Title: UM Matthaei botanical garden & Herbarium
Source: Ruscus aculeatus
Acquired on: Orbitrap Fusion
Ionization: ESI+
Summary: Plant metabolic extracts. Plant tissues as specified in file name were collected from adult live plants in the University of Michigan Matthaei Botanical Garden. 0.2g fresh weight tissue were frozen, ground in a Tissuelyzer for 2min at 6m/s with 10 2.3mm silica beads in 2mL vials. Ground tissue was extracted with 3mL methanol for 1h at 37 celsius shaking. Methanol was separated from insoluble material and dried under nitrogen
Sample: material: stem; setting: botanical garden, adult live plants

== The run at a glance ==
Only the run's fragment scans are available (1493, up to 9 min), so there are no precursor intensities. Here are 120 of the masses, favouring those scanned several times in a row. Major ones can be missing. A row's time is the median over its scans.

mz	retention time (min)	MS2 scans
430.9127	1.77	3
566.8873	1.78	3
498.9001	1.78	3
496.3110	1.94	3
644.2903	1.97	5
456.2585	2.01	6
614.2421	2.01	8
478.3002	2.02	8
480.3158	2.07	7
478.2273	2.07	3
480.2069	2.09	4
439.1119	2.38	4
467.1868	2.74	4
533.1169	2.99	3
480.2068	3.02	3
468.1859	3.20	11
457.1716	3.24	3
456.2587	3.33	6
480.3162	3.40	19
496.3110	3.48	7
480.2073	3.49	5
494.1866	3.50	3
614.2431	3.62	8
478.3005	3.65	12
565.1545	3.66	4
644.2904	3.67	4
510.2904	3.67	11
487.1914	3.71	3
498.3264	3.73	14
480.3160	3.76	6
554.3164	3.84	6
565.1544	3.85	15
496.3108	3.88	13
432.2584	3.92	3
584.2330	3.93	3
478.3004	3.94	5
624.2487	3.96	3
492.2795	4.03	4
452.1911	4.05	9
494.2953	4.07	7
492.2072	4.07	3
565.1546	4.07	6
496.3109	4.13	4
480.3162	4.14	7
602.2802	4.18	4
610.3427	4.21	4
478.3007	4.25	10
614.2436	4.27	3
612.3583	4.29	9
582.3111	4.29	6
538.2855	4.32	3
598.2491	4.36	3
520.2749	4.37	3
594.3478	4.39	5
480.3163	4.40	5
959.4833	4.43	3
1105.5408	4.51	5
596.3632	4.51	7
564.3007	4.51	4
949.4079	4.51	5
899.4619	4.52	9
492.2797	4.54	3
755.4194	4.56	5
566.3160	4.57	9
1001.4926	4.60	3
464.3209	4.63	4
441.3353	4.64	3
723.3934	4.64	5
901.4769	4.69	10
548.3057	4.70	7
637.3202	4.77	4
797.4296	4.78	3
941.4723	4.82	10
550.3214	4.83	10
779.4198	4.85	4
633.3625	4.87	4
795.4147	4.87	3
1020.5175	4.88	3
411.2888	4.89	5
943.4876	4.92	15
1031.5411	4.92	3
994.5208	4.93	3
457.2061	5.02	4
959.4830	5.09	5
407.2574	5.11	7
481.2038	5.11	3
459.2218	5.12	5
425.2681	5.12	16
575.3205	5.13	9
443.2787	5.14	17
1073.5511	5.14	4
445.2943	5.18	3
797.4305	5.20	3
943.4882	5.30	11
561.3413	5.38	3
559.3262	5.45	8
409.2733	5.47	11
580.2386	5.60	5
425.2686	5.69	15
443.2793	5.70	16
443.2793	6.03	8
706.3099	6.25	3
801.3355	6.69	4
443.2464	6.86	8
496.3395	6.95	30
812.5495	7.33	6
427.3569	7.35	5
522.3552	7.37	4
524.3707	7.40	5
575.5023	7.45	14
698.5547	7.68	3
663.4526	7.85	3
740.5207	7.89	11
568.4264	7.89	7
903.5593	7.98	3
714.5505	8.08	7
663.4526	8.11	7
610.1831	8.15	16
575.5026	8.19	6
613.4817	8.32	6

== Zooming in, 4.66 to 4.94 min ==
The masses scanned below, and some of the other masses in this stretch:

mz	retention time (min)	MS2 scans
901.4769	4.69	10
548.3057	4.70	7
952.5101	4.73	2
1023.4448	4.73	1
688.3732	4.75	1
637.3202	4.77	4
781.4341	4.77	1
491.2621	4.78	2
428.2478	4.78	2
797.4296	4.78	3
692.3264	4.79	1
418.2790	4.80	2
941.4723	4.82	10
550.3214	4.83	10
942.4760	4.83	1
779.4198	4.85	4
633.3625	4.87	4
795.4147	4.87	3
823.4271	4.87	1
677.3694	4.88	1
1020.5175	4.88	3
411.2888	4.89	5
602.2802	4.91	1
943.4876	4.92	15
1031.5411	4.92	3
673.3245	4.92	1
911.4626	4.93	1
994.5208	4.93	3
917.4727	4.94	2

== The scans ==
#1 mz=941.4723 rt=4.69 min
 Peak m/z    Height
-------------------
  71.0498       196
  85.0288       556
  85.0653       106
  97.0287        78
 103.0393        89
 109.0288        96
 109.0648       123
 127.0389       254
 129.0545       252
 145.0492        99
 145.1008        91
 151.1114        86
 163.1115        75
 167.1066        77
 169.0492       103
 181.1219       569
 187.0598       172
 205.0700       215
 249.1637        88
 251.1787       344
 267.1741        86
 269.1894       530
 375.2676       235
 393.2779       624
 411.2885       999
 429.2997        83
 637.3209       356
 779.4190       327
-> Ion C47H73O19+, likely [M+H]+ of C47H72O19; structure open. Class: Steroids and steroid derivatives.
Candidates, with the chance of each:
  C=C(CCC1(O)OC2CC3C4CC=C5CC(O)CC(OC6OC(COC(C)=O)C(O)C(O)C6OC6OC(C)C(O)C(O)C6O)C5(C)C4CCC3(C)C2C1C)COC1OC(CO)C(O)C(O)C1O as [M+H-H2O]+ 0.06
  C=C(CCC1=C(C)C2C(CC3C4CC=C5CC(O)CC(OC6OC(COC(C)=O)C(O)C(O)C6OC6OC(C)C(O)C(O)C6O)C5(C)C4CCC32C)O1)COC1OC(CO)C(O)C(O)C1O as [M+H]+ (in silico) 0.04
  not listed 0.90
Peak assignments:
  71.0498 = C4H7O+
  85.0288 = C4H5O2+
  85.0653 = C5H9O+
  97.0287 = C5H5O2+
  103.0393 = C4H7O3+
  109.0288 = C6H5O2+
  109.0648 = C7H9O+
  129.0545 = C6H9O3+
  145.0492 = C6H9O4+
  145.1008 = C11H13+
  151.1114 = C10H15O+
  163.1115 = C11H15O+
  167.1066 = C10H15O2+
  169.0492 = C8H9O4+
  181.1219 = C11H17O2+
  187.0598 = C8H11O5+
  205.0700 = C8H13O6+
  249.1637 = C19H21+
  251.1787 = C19H23+
  267.1741 = C19H23O+
  269.1894 = C19H25O+
  375.2676 = C27H35O+
  393.2779 = C27H37O2+
  411.2885 = C27H39O3+
  429.2997 = C27H41O4+
  637.3209 = C33H49O12+
  779.4190 = C41H63O14+ (C6H10O5 lost)

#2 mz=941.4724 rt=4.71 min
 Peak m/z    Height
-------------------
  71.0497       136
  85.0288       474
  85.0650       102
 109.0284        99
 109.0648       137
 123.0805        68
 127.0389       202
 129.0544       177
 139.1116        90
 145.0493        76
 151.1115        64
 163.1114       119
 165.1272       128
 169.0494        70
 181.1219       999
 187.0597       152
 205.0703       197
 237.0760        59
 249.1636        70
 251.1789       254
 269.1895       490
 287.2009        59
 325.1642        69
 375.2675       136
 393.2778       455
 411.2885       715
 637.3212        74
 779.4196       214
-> Ion C47H73O19+, likely [M+H]+ of C47H72O19; structure open. Class: Steroids and steroid derivatives.
Candidates, with the chance of each:
  C=C(CCC1(O)OC2CC3C4CC=C5CC(O)CC(OC6OC(COC(C)=O)C(O)C(O)C6OC6OC(C)C(O)C(O)C6O)C5(C)C4CCC3(C)C2C1C)COC1OC(CO)C(O)C(O)C1O as [M+H-H2O]+ 0.06
  C=C(CCC1=C(C)C2C(CC3C4CC=C5CC(O)CC(OC6OC(COC(C)=O)C(O)C(O)C6OC6OC(C)C(O)C(O)C6O)C5(C)C4CCC32C)O1)COC1OC(CO)C(O)C(O)C1O as [M+H]+ (in silico) 0.04
  not listed 0.90
Peak assignments:
  71.0497 = C4H7O+
  85.0288 = C4H5O2+
  85.0650 = C5H9O+
  109.0284 = C6H5O2+
  109.0648 = C7H9O+
  123.0805 = C8H11O+
  129.0544 = C6H9O3+
  139.1116 = C9H15O+
  145.0493 = C6H9O4+
  151.1115 = C10H15O+
  163.1114 = C11H15O+
  165.1272 = C11H17O+
  169.0494 = C8H9O4+
  181.1219 = C11H17O2+
  187.0597 = C8H11O5+
  205.0703 = C8H13O6+
  237.0760 = C12H13O5+
  249.1636 = C19H21+
  251.1789 = C19H23+
  269.1895 = C19H25O+
  287.2009 = C19H27O2+
  325.1642 = C17H25O6+
  375.2675 = C27H35O+
  393.2778 = C27H37O2+
  411.2885 = C27H39O3+
  637.3212 = C33H49O12+
  779.4196 = C41H63O14+ (C6H10O5 lost)

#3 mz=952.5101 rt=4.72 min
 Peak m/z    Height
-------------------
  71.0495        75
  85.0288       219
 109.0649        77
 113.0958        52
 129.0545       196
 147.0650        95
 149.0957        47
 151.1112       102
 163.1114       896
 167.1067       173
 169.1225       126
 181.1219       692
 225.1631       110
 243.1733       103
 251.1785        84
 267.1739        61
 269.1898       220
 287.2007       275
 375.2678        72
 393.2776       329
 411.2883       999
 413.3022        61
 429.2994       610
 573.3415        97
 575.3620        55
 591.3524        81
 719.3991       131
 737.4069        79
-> Ion C45H78NO20+, likely [M+NH4]+ of C45H74O20; structure open. Class: Steroids and steroid derivatives.
Peak assignments:
  71.0495 = C4H7O+
  85.0288 = C4H5O2+
  109.0649 = C7H9O+
  113.0958 = C7H13O+
  129.0545 = C6H9O3+
  147.0650 = C6H11O4+
  149.0957 = C10H13O+
  151.1112 = C10H15O+
  163.1114 = C11H15O+
  167.1067 = C10H15O2+
  169.1225 = C10H17O2+
  181.1219 = C11H17O2+
  225.1631 = C17H21+
  243.1733 = C17H23O+
  251.1785 = C19H23+
  267.1739 = C19H23O+
  269.1898 = C19H25O+
  287.2007 = C19H27O2+
  375.2678 = C27H35O+
  393.2776 = C27H37O2+
  411.2883 = C27H39O3+
  429.2994 = C27H41O4+
  575.3620 = C26H55O13+
  591.3524 = C33H51O9+

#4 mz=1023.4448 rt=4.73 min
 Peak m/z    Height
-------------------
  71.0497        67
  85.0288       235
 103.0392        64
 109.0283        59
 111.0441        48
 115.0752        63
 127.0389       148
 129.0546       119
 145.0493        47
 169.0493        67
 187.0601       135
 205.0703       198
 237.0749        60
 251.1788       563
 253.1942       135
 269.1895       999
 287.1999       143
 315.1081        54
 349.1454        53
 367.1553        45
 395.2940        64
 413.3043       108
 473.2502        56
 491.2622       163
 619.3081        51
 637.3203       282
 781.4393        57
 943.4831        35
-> Low-mass fragments fit 129.0546 C6H9O3+, 115.0752 C6H11O2+, 109.0283 C6H5O2+, 103.0392 C4H7O3+, 85.0288 C4H5O2+, 71.0497 C4H7O+.

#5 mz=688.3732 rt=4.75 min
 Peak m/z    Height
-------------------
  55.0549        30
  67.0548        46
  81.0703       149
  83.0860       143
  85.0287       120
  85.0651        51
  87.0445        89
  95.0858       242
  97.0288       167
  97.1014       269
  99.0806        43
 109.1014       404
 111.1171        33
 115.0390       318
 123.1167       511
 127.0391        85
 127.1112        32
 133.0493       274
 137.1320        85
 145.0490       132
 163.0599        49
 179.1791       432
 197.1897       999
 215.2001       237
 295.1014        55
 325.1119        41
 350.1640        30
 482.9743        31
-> Ion C30H58NO16+, likely [M+NH4]+ of C30H54O16; structure open. Class: Prenol lipids.
Peak assignments:
  67.0548 = C5H7+
  81.0703 = C6H9+
  83.0860 = C6H11+
  85.0287 = C4H5O2+
  85.0651 = C5H9O+
  87.0445 = C4H7O2+
  95.0858 = C7H11+
  97.0288 = C5H5O2+
  97.1014 = C7H13+
  99.0806 = C6H11O+
  109.1014 = C8H13+
  115.0390 = C5H7O3+
  123.1167 = C9H15+
  133.0493 = C5H9O4+
  137.1320 = C10H17+
  145.0490 = C6H9O4+
  163.0599 = C6H11O5+
  179.1791 = C13H23+
  197.1897 = C13H25O+
  215.2001 = C13H27O2+
  295.1014 = C11H19O9+
  325.1119 = C12H21O10+

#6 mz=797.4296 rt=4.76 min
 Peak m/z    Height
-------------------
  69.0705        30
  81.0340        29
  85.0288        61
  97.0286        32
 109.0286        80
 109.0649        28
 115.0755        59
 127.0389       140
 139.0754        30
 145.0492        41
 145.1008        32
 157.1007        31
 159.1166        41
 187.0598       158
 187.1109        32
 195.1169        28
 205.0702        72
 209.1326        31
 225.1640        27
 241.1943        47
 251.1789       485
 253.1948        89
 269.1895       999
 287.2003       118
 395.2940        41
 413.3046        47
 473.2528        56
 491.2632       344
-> Ion C41H65O15+, likely [M+H]+ of C41H64O15; structure open. Class: Steroids and steroid derivatives.
Peak assignments:
  85.0288 = C4H5O2+
  109.0286 = C6H5O2+
  115.0755 = C6H11O2+
  145.0492 = C6H9O4+
  159.1166 = C12H15+
  187.0598 = C8H11O5+
  205.0702 = C8H13O6+
  241.1943 = C18H25+
  251.1789 = C19H23+
  253.1948 = C19H25+
  269.1895 = C19H25O+
  287.2003 = C19H27O2+
  395.2940 = C27H39O2+
  413.3046 = C27H41O3+
  473.2528 = C27H37O7+
  491.2632 = C27H39O8+

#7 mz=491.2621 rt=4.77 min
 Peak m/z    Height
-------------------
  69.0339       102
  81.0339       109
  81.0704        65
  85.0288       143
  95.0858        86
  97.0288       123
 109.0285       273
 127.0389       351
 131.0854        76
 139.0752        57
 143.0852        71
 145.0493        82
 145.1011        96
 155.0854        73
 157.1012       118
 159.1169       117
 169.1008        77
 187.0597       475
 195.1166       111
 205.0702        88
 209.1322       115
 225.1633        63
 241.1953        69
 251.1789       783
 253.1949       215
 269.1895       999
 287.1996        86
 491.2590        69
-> Formula candidates: C27H39O8+ 0.78. Assuming C27H39O8+: assigned product ions: 287.1996 C19H27O2+, 269.1895 C19H25O+, 253.1949 C19H25+, 251.1789 C19H23+, 241.1953 C18H25+, 225.1633 C17H21+, 209.1322 C16H17+, 205.0702 C8H13O6+, 195.1166 C15H15+, 187.0597 C8H11O5+, 169.1008 C13H13+, 159.1169 C12H15+, 157.1012 C12H13+, 155.0854 C12H11+, 145.1011 C11H13+, 145.0493 C6H9O4+, 143.0852 C11H11+, 139.0752 C8H11O2+, 131.0854 C10H11+, 109.0285 C6H5O2+, 97.0288 C5H5O2+, 95.0858 C7H11+, 85.0288 C4H5O2+, 81.0704 C6H9+, 81.0339 C5H5O+, 69.0339 C4H5O+.

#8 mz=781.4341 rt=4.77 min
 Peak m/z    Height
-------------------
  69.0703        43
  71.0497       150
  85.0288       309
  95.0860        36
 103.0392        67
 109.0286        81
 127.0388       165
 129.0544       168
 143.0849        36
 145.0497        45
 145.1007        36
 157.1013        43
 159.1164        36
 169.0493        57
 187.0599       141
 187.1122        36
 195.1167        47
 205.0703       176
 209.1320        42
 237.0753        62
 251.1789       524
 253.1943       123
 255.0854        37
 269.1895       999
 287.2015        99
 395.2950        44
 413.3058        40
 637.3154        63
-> Ion formula probably C41H65O14+.
Peak assignments:
  69.0703 = C5H9+
  71.0497 = C4H7O+
  85.0288 = C4H5O2+
  103.0392 = C4H7O3+
  109.0286 = C6H5O2+
  129.0544 = C6H9O3+
  145.0497 = C6H9O4+
  157.1013 = C12H13+
  169.0493 = C8H9O4+
  187.0599 = C8H11O5+
  195.1167 = C15H15+
  205.0703 = C8H13O6+
  209.1320 = C16H17+
  237.0753 = C12H13O5+
  251.1789 = C19H23+
  253.1943 = C19H25+
  269.1895 = C19H25O+
  287.2015 = C19H27O2+
  395.2950 = C27H39O2+

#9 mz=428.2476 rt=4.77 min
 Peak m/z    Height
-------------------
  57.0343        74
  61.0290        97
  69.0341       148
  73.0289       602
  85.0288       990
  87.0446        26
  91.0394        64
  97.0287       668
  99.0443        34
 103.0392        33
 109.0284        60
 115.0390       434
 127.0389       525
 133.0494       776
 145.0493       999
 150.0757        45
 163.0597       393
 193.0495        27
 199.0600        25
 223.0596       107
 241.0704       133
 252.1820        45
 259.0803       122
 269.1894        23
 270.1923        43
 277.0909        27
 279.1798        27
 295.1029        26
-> Ion C18H38NO10+, likely [M+NH4]+ of C18H34O10; structure open. Class: Fatty Acyls.
Peak assignments:
  57.0343 = C3H5O+
  61.0290 = C2H5O2+
  69.0341 = C4H5O+
  73.0289 = C3H5O2+
  85.0288 = C4H5O2+
  91.0394 = C3H7O3+
  97.0287 = C5H5O2+
  109.0284 = C6H5O2+
  115.0390 = C5H7O3+
  133.0494 = C5H9O4+
  145.0493 = C6H9O4+
  150.0757 = C5H12NO4+
  163.0597 = C6H11O5+
  223.0596 = C11H11O5+

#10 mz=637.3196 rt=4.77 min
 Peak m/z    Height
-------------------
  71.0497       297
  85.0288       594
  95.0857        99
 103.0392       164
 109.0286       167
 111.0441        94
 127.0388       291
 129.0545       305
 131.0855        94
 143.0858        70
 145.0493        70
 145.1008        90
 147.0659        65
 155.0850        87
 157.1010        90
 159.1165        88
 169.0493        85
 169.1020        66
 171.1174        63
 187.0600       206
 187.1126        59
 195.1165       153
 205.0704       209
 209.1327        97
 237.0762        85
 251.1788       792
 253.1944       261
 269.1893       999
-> Low-mass fragments fit 159.1165 C12H15+, 157.1010 C12H13+, 155.0850 C12H11+, 145.1008 C11H13+, 143.0858 C11H11+, 131.0855 C10H11+, 129.0545 C6H9O3+, 111.0441 C6H7O2+, 109.0286 C6H5O2+, 103.0392 C4H7O3+, 95.0857 C7H11+, 85.0288 C4H5O2+, 71.0497 C4H7O+. Formula candidates: C33H49O12+ 0.32.

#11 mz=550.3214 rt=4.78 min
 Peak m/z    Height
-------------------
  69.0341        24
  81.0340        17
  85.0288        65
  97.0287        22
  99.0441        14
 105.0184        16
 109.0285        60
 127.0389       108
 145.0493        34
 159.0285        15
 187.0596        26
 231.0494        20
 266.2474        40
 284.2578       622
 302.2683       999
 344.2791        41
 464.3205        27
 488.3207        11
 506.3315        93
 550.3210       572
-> Ion C26H48NO11+, likely [M+H]+ of C26H47NO11; structure open.
Peak assignments:
  85.0288 = C4H5O2+
  109.0285 = C6H5O2+
  266.2474 = C17H32NO+
  284.2578 = C17H34NO2+
  302.2683 = C17H36NO3+
  344.2791 = C19H38NO4+
  506.3315 = C25H48NO9+ (CO2 lost)
  550.3210 = precursor

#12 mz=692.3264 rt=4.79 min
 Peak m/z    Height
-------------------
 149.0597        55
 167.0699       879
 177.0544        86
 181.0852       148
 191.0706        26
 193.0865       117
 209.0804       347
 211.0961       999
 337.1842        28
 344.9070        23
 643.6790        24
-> Ion C35H50NO13+, likely [M+NH4]+ of C35H46O13; structure open.
Peak assignments:
  149.0597 = C9H9O2+
  167.0699 = C9H11O3+
  177.0544 = C10H9O3+
  181.0852 = C10H13O3+
  193.0865 = C11H13O3+
  209.0804 = C11H13O4+
  211.0961 = C11H15O4+

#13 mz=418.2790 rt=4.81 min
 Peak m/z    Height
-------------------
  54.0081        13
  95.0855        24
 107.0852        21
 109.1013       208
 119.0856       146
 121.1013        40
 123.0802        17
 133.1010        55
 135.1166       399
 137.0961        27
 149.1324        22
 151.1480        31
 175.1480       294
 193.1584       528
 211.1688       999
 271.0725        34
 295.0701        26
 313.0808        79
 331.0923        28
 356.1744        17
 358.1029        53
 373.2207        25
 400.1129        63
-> Ion C21H40NO7+, likely [M+NH4]+ of C21H36O7; structure open.
Peak assignments:
  109.1013 = C8H13+
  119.0856 = C9H11+
  133.1010 = C10H13+
  135.1166 = C10H15+
  175.1480 = C13H19+
  193.1584 = C13H21O+
  211.1688 = C13H23O2+

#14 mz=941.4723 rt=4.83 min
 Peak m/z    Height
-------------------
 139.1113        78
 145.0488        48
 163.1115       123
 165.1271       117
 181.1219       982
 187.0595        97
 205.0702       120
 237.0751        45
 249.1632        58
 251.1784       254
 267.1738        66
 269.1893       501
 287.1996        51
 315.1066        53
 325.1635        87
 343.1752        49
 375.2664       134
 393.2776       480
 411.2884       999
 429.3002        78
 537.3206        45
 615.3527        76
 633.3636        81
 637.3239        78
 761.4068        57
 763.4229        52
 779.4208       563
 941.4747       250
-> Ion formula C47H73O19+; adduct and structure open. Class: Steroids and steroid derivatives.
Peak assignments:
  139.1113 = C9H15O+
  145.0488 = C6H9O4+
  163.1115 = C11H15O+
  165.1271 = C11H17O+
  181.1219 = C11H17O2+
  187.0595 = C8H11O5+
  205.0702 = C8H13O6+
  237.0751 = C12H13O5+
  249.1632 = C19H21+
  251.1784 = C19H23+
  267.1738 = C19H23O+
  269.1893 = C19H25O+
  287.1996 = C19H27O2+
  315.1066 = C14H19O8+
  325.1635 = C17H25O6+
  343.1752 = C17H27O7+
  375.2664 = C27H35O+
  393.2776 = C27H37O2+
  411.2884 = C27H39O3+
  429.3002 = C27H41O4+
  537.3206 = C33H45O6+
  615.3527 = C35H51O9+
  633.3636 = C35H53O10+
  637.3239 = C33H49O12+
  763.4229 = C41H63O13+ (C6H10O6 lost)
  779.4208 = C41H63O14+ (C6H10O5 lost)
  941.4747 = precursor

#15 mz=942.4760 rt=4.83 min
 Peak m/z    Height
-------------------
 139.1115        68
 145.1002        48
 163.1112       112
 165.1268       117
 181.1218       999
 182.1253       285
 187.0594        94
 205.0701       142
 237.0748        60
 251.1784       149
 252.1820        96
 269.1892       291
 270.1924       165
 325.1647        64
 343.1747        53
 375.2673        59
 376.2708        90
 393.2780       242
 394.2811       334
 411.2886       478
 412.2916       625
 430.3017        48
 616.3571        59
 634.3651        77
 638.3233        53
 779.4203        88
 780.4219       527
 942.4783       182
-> Ion C47H73O19+, likely [M+H]+ of C47H72O19; structure open. Class: Steroids and steroid derivatives. What was isolated is the M+1 isotope of that ion.

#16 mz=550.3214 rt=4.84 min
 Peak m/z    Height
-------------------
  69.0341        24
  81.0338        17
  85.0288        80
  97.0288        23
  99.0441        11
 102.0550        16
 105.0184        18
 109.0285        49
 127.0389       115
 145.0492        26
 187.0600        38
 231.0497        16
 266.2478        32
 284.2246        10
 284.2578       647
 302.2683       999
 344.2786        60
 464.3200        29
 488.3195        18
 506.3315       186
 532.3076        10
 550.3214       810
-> Ion formula probably C26H48NO11+.
Peak assignments:
  85.0288 = C4H5O2+
  109.0285 = C6H5O2+
  284.2578 = C17H34NO2+
  302.2683 = C17H36NO3+
  344.2786 = C19H38NO4+
  506.3315 = C25H48NO9+ (CO2 lost)
  550.3214 = precursor

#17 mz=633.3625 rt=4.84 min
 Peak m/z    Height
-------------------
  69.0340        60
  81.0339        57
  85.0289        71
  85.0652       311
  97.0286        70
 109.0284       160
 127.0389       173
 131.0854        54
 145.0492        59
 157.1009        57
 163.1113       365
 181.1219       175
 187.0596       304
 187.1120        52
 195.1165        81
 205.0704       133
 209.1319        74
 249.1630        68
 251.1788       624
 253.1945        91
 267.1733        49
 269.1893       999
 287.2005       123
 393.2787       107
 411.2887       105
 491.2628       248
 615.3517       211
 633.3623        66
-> Ion formula C35H53O10+; adduct and structure open. Class: Steroids and steroid derivatives.
Peak assignments:
  69.0340 = C4H5O+
  81.0339 = C5H5O+
  85.0289 = C4H5O2+
  85.0652 = C5H9O+
  97.0286 = C5H5O2+
  109.0284 = C6H5O2+
  131.0854 = C10H11+
  145.0492 = C6H9O4+
  157.1009 = C12H13+
  163.1113 = C11H15O+
  181.1219 = C11H17O2+
  187.0596 = C8H11O5+
  187.1120 = C13H15O+
  195.1165 = C15H15+
  205.0704 = C8H13O6+
  209.1319 = C16H17+
  249.1630 = C19H21+
  251.1788 = C19H23+
  253.1945 = C19H25+
  267.1733 = C19H23O+
  269.1893 = C19H25O+
  287.2005 = C19H27O2+
  393.2787 = C27H37O2+
  411.2887 = C27H39O3+
  491.2628 = C27H39O8+ (C8H14O2 lost)
  615.3517 = C35H51O9+ (H2O lost)
  633.3623 = precursor

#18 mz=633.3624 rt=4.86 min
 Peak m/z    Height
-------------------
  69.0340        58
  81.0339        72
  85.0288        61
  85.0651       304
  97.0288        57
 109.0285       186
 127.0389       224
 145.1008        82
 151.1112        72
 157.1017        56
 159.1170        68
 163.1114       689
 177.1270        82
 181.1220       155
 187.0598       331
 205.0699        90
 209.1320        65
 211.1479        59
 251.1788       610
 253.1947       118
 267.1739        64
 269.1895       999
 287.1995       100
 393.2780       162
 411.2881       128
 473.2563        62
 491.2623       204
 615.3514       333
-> Ion formula C35H53O10+; adduct and structure open. Class: Steroids and steroid derivatives.
Peak assignments:
  69.0340 = C4H5O+
  81.0339 = C5H5O+
  85.0288 = C4H5O2+
  85.0651 = C5H9O+
  97.0288 = C5H5O2+
  109.0285 = C6H5O2+
  145.1008 = C11H13+
  151.1112 = C10H15O+
  157.1017 = C12H13+
  159.1170 = C12H15+
  163.1114 = C11H15O+
  177.1270 = C12H17O+
  181.1220 = C11H17O2+
  187.0598 = C8H11O5+
  205.0699 = C8H13O6+
  209.1320 = C16H17+
  211.1479 = C16H19+
  251.1788 = C19H23+
  253.1947 = C19H25+
  267.1739 = C19H23O+
  269.1895 = C19H25O+
  287.1995 = C19H27O2+
  393.2780 = C27H37O2+
  411.2881 = C27H39O3+
  491.2623 = C27H39O8+ (C8H14O2 lost)
  615.3514 = C35H51O9+ (H2O lost)

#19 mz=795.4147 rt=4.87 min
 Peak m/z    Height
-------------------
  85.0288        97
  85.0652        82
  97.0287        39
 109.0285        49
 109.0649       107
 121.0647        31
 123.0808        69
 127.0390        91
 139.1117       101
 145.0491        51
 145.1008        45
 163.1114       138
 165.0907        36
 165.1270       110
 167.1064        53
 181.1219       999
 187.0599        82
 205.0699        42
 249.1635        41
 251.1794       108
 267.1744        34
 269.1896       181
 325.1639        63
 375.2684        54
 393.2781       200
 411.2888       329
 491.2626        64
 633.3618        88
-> Ion formula probably C41H63O15+.
Peak assignments:
  85.0288 = C4H5O2+
  85.0652 = C5H9O+
  109.0285 = C6H5O2+
  109.0649 = C7H9O+
  123.0808 = C8H11O+
  139.1117 = C9H15O+
  145.0491 = C6H9O4+
  145.1008 = C11H13+
  163.1114 = C11H15O+
  165.1270 = C11H17O+
  167.1064 = C10H15O2+
  181.1219 = C11H17O2+
  187.0599 = C8H11O5+
  205.0699 = C8H13O6+
  249.1635 = C19H21+
  251.1794 = C19H23+
  269.1896 = C19H25O+
  325.1639 = C17H25O6+
  375.2684 = C27H35O+
  393.2781 = C27H37O2+
  411.2888 = C27H39O3+
  491.2626 = C27H39O8+
  633.3618 = C35H53O10+ (C6H10O5 lost)

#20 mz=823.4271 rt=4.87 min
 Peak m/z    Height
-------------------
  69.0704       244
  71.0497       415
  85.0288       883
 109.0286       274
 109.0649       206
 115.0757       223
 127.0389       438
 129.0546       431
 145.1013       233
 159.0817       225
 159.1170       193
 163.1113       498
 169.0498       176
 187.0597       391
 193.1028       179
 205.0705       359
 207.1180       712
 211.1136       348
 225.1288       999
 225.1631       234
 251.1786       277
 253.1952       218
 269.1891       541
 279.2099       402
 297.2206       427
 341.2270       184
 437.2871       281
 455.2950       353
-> Low-mass fragments fit 163.1113 C11H15O+, 159.1170 C12H15+, 145.1013 C11H13+, 129.0546 C6H9O3+, 115.0757 C6H11O2+, 109.0649 C7H9O+, 109.0286 C6H5O2+, 85.0288 C4H5O2+, 71.0497 C4H7O+, 69.0704 C5H9+.

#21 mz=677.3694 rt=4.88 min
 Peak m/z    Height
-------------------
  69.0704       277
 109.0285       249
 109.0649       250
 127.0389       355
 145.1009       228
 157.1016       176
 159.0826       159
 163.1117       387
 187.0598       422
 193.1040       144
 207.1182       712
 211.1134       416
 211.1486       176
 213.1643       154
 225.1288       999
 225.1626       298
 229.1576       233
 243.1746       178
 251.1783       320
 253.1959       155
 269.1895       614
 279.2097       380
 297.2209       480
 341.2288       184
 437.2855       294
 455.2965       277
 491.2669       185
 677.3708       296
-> Low-mass fragments fit 163.1117 C11H15O+, 157.1016 C12H13+, 145.1009 C11H13+, 109.0649 C7H9O+, 109.0285 C6H5O2+, 69.0704 C5H9+.

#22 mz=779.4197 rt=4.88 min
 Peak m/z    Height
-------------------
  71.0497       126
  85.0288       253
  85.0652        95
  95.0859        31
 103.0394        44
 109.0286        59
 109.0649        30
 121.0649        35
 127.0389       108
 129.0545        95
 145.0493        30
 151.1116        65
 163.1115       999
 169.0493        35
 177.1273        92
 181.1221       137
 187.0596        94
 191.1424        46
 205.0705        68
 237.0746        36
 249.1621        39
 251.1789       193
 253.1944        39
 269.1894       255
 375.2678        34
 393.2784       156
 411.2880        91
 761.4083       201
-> Ion C41H63O14+, likely [M+H]+ of C41H62O14; structure open. Class: Steroids and steroid derivatives.
Peak assignments:
  71.0497 = C4H7O+
  85.0288 = C4H5O2+
  85.0652 = C5H9O+
  103.0394 = C4H7O3+
  109.0286 = C6H5O2+
  129.0545 = C6H9O3+
  151.1116 = C10H15O+
  163.1115 = C11H15O+
  177.1273 = C12H17O+
  181.1221 = C11H17O2+
  187.0596 = C8H11O5+
  191.1424 = C13H19O+
  205.0705 = C8H13O6+
  251.1789 = C19H23+
  269.1894 = C19H25O+
  393.2784 = C27H37O2+
  411.2880 = C27H39O3+
  761.4083 = C41H61O13+ (H2O lost)

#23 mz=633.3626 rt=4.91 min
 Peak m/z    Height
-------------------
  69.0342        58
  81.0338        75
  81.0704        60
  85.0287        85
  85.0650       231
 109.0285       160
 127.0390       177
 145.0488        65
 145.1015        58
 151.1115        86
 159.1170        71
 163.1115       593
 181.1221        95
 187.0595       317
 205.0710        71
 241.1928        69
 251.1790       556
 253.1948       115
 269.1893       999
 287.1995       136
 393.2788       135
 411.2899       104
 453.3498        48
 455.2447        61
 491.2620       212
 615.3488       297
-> Ion formula C35H53O10+; adduct and structure open. Class: Steroids and steroid derivatives.
Peak assignments:
  69.0342 = C4H5O+
  81.0338 = C5H5O+
  81.0704 = C6H9+
  85.0287 = C4H5O2+
  85.0650 = C5H9O+
  109.0285 = C6H5O2+
  145.0488 = C6H9O4+
  145.1015 = C11H13+
  151.1115 = C10H15O+
  159.1170 = C12H15+
  163.1115 = C11H15O+
  181.1221 = C11H17O2+
  187.0595 = C8H11O5+
  205.0710 = C8H13O6+
  251.1790 = C19H23+
  253.1948 = C19H25+
  269.1893 = C19H25O+
  287.1995 = C19H27O2+
  393.2788 = C27H37O2+
  411.2899 = C27H39O3+
  453.3498 = C34H45+
  491.2620 = C27H39O8+ (C8H14O2 lost)

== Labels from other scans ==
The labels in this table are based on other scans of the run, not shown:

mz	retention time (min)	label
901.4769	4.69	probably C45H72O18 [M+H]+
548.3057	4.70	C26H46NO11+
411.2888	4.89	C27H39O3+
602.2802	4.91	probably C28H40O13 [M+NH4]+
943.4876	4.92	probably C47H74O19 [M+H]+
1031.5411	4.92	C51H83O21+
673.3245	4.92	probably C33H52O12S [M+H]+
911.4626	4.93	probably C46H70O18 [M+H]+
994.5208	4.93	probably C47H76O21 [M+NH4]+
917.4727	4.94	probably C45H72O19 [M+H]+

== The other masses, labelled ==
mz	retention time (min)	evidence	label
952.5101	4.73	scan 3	probably C45H74O20 [M+NH4]+
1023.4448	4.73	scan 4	not assigned
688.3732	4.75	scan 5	probably C30H54O16 [M+NH4]+
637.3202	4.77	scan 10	not assigned
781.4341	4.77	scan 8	tentatively C41H65O14+
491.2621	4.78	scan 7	not assigned
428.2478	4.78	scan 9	probably C18H34O10 [M+NH4]+
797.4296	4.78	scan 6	probably C41H64O15 [M+H]+
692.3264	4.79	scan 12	probably C35H46O13 [M+NH4]+
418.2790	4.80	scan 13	probably C21H36O7 [M+NH4]+
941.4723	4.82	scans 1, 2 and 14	probably C47H72O19 [M+H]+
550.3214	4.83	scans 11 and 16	probably C26H47NO11 [M+H]+
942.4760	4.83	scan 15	perhaps an isotope peak of C47H73O19+
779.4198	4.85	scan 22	probably C41H62O14 [M+H]+
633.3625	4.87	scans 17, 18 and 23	C35H53O10+
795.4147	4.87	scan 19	tentatively C41H63O15+
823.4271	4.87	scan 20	not assigned
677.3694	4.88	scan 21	not assigned
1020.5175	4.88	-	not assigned